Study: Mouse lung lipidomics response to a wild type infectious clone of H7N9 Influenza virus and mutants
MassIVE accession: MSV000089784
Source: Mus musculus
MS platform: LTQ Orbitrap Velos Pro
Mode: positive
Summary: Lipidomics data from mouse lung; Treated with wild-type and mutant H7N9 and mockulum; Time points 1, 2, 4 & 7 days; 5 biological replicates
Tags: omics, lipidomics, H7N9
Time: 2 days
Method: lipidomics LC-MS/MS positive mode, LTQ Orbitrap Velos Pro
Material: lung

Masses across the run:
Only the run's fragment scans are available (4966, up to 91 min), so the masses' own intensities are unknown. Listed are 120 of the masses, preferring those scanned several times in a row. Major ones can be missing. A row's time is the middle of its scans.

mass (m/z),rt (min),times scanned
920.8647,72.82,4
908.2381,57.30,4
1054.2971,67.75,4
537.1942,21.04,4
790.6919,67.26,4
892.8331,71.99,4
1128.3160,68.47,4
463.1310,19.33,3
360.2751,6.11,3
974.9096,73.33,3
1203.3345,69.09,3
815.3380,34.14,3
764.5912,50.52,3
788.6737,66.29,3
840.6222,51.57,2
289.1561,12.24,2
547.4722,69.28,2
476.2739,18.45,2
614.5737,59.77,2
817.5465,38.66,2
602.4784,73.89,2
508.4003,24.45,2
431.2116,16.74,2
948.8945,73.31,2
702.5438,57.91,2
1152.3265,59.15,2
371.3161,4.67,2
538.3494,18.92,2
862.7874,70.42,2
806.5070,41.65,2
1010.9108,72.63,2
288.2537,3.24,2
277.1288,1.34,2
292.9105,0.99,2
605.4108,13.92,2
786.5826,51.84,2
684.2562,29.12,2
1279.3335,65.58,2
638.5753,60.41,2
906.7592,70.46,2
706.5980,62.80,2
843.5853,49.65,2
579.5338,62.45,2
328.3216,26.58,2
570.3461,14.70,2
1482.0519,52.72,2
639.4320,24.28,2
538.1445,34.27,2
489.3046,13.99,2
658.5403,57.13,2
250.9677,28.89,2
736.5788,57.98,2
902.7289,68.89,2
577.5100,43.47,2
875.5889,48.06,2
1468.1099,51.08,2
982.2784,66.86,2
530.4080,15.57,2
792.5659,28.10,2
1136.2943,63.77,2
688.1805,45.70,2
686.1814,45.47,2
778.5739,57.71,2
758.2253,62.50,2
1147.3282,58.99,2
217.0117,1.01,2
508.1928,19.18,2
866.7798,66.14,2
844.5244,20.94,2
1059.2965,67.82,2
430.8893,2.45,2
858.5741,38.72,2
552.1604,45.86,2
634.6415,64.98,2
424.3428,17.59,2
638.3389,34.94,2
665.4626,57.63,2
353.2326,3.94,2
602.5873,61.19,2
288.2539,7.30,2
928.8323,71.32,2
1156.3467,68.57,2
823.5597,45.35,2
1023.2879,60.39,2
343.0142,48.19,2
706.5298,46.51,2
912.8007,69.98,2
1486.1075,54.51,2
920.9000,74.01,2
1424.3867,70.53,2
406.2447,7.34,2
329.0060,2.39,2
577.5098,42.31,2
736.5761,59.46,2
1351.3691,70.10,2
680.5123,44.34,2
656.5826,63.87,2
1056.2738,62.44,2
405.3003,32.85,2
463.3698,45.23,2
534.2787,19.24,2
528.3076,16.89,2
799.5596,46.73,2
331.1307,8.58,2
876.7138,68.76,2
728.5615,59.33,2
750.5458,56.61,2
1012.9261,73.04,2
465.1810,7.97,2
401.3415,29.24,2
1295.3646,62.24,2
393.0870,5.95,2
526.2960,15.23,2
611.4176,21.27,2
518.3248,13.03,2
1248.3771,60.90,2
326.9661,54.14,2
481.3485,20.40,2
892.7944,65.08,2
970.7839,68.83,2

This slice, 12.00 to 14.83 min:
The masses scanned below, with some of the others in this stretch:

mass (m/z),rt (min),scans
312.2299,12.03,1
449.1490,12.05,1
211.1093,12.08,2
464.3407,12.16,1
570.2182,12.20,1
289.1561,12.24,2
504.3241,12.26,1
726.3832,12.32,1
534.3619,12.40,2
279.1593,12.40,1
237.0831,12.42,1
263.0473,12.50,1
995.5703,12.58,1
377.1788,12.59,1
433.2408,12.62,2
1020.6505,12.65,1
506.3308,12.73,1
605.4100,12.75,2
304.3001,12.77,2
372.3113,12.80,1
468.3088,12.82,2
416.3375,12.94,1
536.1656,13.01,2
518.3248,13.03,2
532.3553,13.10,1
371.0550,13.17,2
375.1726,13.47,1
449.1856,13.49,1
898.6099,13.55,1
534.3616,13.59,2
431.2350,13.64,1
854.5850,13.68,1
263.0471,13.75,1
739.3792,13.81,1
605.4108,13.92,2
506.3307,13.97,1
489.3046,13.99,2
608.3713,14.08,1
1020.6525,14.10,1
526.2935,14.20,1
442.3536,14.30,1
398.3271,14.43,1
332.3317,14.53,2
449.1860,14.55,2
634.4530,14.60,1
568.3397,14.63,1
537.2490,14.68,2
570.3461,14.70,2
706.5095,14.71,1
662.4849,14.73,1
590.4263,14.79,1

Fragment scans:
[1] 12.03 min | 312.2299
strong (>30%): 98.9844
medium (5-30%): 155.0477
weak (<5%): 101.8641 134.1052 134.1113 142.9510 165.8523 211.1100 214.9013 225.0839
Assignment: Ion C14H35NO4P+, likely [M+NH4]+ of C14H31O4P; structure open. Class: Organic phosphoric acids and derivatives.
Structure candidates for C14H31O4P [M+NH4]+, most likely first:
  dibutyl hexyl phosphate, CCCCCCOP(=O)(OCCCC)OCCCC 0.11
  butyl ethyl octyl phosphate, CCCCCCCCOP(=O)(OCC)OCCCC 0.04
  other 0.85
Annotated peaks:
  155.0477: C4H12O4P+ loss of C10H23N
  98.9844: H4O4P+

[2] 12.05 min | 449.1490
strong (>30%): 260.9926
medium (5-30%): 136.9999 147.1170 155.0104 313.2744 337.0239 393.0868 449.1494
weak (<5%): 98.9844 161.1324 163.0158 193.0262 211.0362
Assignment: Precursor loses C4H8 to 393.0868. Low-mass fragments fit 147.1170 C11H15+. Tentative formulas, best first: C19H31O8P2+, score 0.18.

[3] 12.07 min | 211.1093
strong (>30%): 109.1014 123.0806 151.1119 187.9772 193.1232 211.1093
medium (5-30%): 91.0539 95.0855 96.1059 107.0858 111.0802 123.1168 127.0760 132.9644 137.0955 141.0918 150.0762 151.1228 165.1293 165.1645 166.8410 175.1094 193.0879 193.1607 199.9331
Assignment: Low-mass fragments fit 151.1228 C9H15N2+, 141.0918 C8H13O2+, 127.0760 C7H11O2+, 123.1168 C9H15+, 123.0806 C8H11O+, 109.1014 C8H13+, 107.0858 C8H11+, 95.0855 C7H11+, 91.0539 C7H7+.

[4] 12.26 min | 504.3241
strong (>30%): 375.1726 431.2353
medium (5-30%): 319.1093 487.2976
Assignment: Tentative composition C29H47NO4P+.
Structure candidates for C29H43O4P [M+NH4]+, most likely first:
  CC(C)(C)c1cc2c(c(C(C)(C)C)c1)OP(=O)(O)Oc1c(cc(C(C)(C)C)cc1C(C)(C)C)C2 0.46
  other 0.54
Annotated peaks:
  487.2976: C29H44O4P+ loss of NH3
  431.2353: C25H36O4P+ loss of C4H11N
  375.1726: C21H28O4P+ loss of C8H19N
  319.1093: C17H20O4P+ loss of C12H27N

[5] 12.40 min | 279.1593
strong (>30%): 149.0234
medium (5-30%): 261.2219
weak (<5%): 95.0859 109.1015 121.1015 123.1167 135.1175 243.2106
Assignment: Ion C16H23O4+, likely [M+H]+ of C16H22O4; structure open.
Annotated peaks:
  149.0234: C8H5O3+ loss of C8H18O
  109.1015: C8H13+ loss of C8H10O4
  95.0859: C7H11+ loss of C9H12O4

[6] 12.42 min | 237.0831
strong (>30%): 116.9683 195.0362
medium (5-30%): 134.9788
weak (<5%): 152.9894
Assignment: Reads as inorganic or metal-containing ion.

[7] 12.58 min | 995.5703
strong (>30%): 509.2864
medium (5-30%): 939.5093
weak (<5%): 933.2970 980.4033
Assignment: Tentative composition C58H86NaO8P2+. This ion alone may not settle the call.
Annotated peaks:
  939.5093: C54H78NaO8P2+ loss of C4H8

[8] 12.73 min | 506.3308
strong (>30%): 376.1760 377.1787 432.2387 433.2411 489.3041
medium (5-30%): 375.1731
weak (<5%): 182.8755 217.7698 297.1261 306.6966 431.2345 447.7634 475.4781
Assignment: Precursor loses NH3 to 489.3041.

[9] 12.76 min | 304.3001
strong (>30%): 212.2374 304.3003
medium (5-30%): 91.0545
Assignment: [M]+ of C21H38N: Benzododecinium, CCCCCCCCCCCC[N+](C)(C)Cc1ccccc1, or an isomer much like it.
Structure candidates for C21H38N [M]+, most likely first:
  Benzododecinium, CCCCCCCCCCCC[N+](C)(C)Cc1ccccc1 0.49
  other 0.51
Annotated peaks:
  304.3003: precursor
  212.2374: C14H30N+ loss of C7H8
  91.0545: C7H7+

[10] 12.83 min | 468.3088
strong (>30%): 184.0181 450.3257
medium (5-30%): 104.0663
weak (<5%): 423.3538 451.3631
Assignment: The ion is C22H47NO7P+. A better scan would help confirm this. Some main peaks are unassigned, so the spectrum may be mixed.

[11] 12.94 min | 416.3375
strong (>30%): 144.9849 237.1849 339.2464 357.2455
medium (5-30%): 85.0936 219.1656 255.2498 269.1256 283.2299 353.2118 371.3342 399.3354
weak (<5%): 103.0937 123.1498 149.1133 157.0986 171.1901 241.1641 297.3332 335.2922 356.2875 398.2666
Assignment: Tentative composition C23H46NO5+. A better scan would help confirm this.

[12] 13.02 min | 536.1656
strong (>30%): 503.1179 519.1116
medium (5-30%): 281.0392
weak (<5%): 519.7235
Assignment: Reads as siloxane background ion. A better scan would help confirm this.

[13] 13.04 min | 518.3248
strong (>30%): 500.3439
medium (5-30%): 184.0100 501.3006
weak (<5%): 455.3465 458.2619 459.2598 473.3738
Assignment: The ion is C26H49NO7P+. A better scan would help confirm this. Some main peaks are unassigned, so the spectrum may be mixed.

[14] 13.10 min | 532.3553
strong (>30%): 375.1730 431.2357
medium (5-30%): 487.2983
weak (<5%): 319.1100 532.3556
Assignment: Precursor loses C2H7N to 487.2983. Tentative formulas, best first: C31H51NO4P+, score 0.36.

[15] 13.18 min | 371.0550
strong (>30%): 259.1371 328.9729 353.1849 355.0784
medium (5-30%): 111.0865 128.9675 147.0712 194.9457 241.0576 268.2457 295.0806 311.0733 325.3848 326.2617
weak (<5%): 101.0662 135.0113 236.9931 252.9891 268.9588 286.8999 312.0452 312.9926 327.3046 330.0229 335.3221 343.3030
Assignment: Reads as metal adduct ion. A better scan would help confirm this.

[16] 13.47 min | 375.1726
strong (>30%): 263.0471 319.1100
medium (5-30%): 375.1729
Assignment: Precursor loses C4H8 to 319.1100. Tentative formulas, best first: C21H28O4P+, score 0.46.

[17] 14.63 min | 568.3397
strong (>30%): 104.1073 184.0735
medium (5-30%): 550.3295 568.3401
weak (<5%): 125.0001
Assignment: [M+H]+ of LPC 22:6, C30H50NO7P (rule-based lipid annotation).
Annotated peaks:
  568.3401: precursor
  550.3295: C30H49NO6P+ loss of H2O
  184.0735: C5H15NO4P+
  104.1073: C5H14NO+

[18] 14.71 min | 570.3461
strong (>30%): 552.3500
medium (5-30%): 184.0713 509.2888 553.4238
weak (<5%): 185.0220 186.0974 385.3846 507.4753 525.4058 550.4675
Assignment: The ion is C30H51NO7P+. What was isolated is the M+2 isotope of that ion.

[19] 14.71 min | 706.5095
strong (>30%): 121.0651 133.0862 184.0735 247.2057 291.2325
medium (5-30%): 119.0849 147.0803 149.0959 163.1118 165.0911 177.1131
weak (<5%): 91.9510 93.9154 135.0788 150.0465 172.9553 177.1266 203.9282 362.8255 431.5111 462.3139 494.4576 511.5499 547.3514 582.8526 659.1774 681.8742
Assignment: Low-mass fragments fit 133.0862 C6H13O3+, 121.0651 C8H9O+.

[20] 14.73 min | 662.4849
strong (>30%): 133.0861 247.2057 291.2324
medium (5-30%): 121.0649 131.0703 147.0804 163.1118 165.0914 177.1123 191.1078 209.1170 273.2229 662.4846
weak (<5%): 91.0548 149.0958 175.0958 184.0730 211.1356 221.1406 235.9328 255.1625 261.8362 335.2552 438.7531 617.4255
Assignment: Ion C35H68NO10+, likely [M+NH4]+ of C35H64O10; structure open.
Structure candidates for C35H64O10 [M+NH4]+, most likely first:
  CCCCCCCCCc1ccc(OCCOCCOCCOCCOCCOCCOCCOCCOCCOCC)cc1 0.18
  CCCCCCCCCCCc1ccc(OCCOCCOCCOCCOCCOCCOCCOCCOCCO)cc1 (in silico) 0.04
  other 0.78
Annotated peaks:
  662.4846: precursor
  617.4255: C33H61O10+ loss of C2H7N
  291.2324: C19H31O2+
  273.2229: C19H29O+
  247.2057: C17H27O+
  209.1170: C12H17O3+
  191.1078: C12H15O2+
  165.0914: C10H13O2+
  163.1118: C11H15O+
  149.0958: C10H13O+
  147.0804: C10H11O+
  131.0703: C6H11O3+
  121.0649: C8H9O+

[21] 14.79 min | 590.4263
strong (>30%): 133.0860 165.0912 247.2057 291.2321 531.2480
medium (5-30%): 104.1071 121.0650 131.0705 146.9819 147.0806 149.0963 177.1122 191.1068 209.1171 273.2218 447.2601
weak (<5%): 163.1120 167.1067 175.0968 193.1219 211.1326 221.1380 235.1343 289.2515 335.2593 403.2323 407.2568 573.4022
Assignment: The ion is C31H60NO9+. Class: Phenol ethers.
Annotated peaks:
  447.2601: C22H39O9+ loss of C9H21N
  291.2321: C19H31O2+
  273.2218: C19H29O+
  247.2057: C17H27O+
  209.1171: C12H17O3+
  191.1068: C12H15O2+
  165.0912: C10H13O2+
  149.0963: C10H13O+
  147.0806: C10H11O+
  131.0705: C6H11O3+
  121.0650: C8H9O+

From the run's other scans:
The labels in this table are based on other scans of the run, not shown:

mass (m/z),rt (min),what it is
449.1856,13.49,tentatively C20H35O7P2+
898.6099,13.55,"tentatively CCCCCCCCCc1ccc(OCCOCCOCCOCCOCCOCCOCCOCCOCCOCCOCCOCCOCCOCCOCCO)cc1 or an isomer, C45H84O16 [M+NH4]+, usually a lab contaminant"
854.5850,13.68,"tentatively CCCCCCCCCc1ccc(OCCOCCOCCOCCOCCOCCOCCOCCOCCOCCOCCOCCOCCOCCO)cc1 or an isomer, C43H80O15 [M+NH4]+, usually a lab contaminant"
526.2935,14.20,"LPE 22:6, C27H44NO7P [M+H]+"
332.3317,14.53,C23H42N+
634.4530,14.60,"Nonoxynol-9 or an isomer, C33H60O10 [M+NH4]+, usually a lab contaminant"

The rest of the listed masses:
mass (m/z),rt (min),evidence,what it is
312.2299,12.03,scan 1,probably C14H31O4P [M+NH4]+
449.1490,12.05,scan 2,not assigned
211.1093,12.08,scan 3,not assigned
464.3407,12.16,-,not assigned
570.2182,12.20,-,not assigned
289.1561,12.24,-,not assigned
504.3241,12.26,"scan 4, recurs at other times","tentatively C29H47NO4P+ (perhaps background, or a peak's tail)"
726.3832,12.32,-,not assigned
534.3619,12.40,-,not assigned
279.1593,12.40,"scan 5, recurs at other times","probably C16H22O4 [M+H]+ (perhaps background, or a peak's tail)"
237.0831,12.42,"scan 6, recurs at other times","probably an inorganic or metal-containing ion (perhaps background, or a peak's tail)"
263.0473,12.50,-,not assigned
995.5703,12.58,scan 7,tentatively C58H86NaO8P2+
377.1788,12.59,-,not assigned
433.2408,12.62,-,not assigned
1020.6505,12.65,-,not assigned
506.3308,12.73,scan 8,not assigned
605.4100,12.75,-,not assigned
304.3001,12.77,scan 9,"Benzododecinium or an isomer, C21H38N [M]+, usually a lab contaminant"
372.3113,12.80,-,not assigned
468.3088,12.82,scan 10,probably C22H47NO7P+ (the spectrum may be mixed)
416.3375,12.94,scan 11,tentatively C23H46NO5+
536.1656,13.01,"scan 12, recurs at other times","probably a siloxane background ion (perhaps background, or a peak's tail)"
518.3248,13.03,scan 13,probably C26H49NO7P+ (the spectrum may be mixed)
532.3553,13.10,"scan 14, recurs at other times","not assigned (perhaps background, or a peak's tail)"
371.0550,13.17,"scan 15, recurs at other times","probably a metal adduct ion (perhaps background, or a peak's tail)"
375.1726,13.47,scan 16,not assigned
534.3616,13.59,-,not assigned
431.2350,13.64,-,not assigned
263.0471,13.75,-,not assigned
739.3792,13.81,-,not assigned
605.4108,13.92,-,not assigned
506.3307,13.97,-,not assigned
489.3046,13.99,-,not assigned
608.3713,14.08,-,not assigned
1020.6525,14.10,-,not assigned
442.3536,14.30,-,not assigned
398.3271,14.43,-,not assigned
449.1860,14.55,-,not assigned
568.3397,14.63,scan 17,"LPC 22:6, C30H50NO7P [M+H]+"
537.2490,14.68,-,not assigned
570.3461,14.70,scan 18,perhaps an isotope peak of C30H51NO7P+
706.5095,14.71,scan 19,not assigned
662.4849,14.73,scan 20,probably C35H64O10 [M+NH4]+
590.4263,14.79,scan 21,C31H60NO9+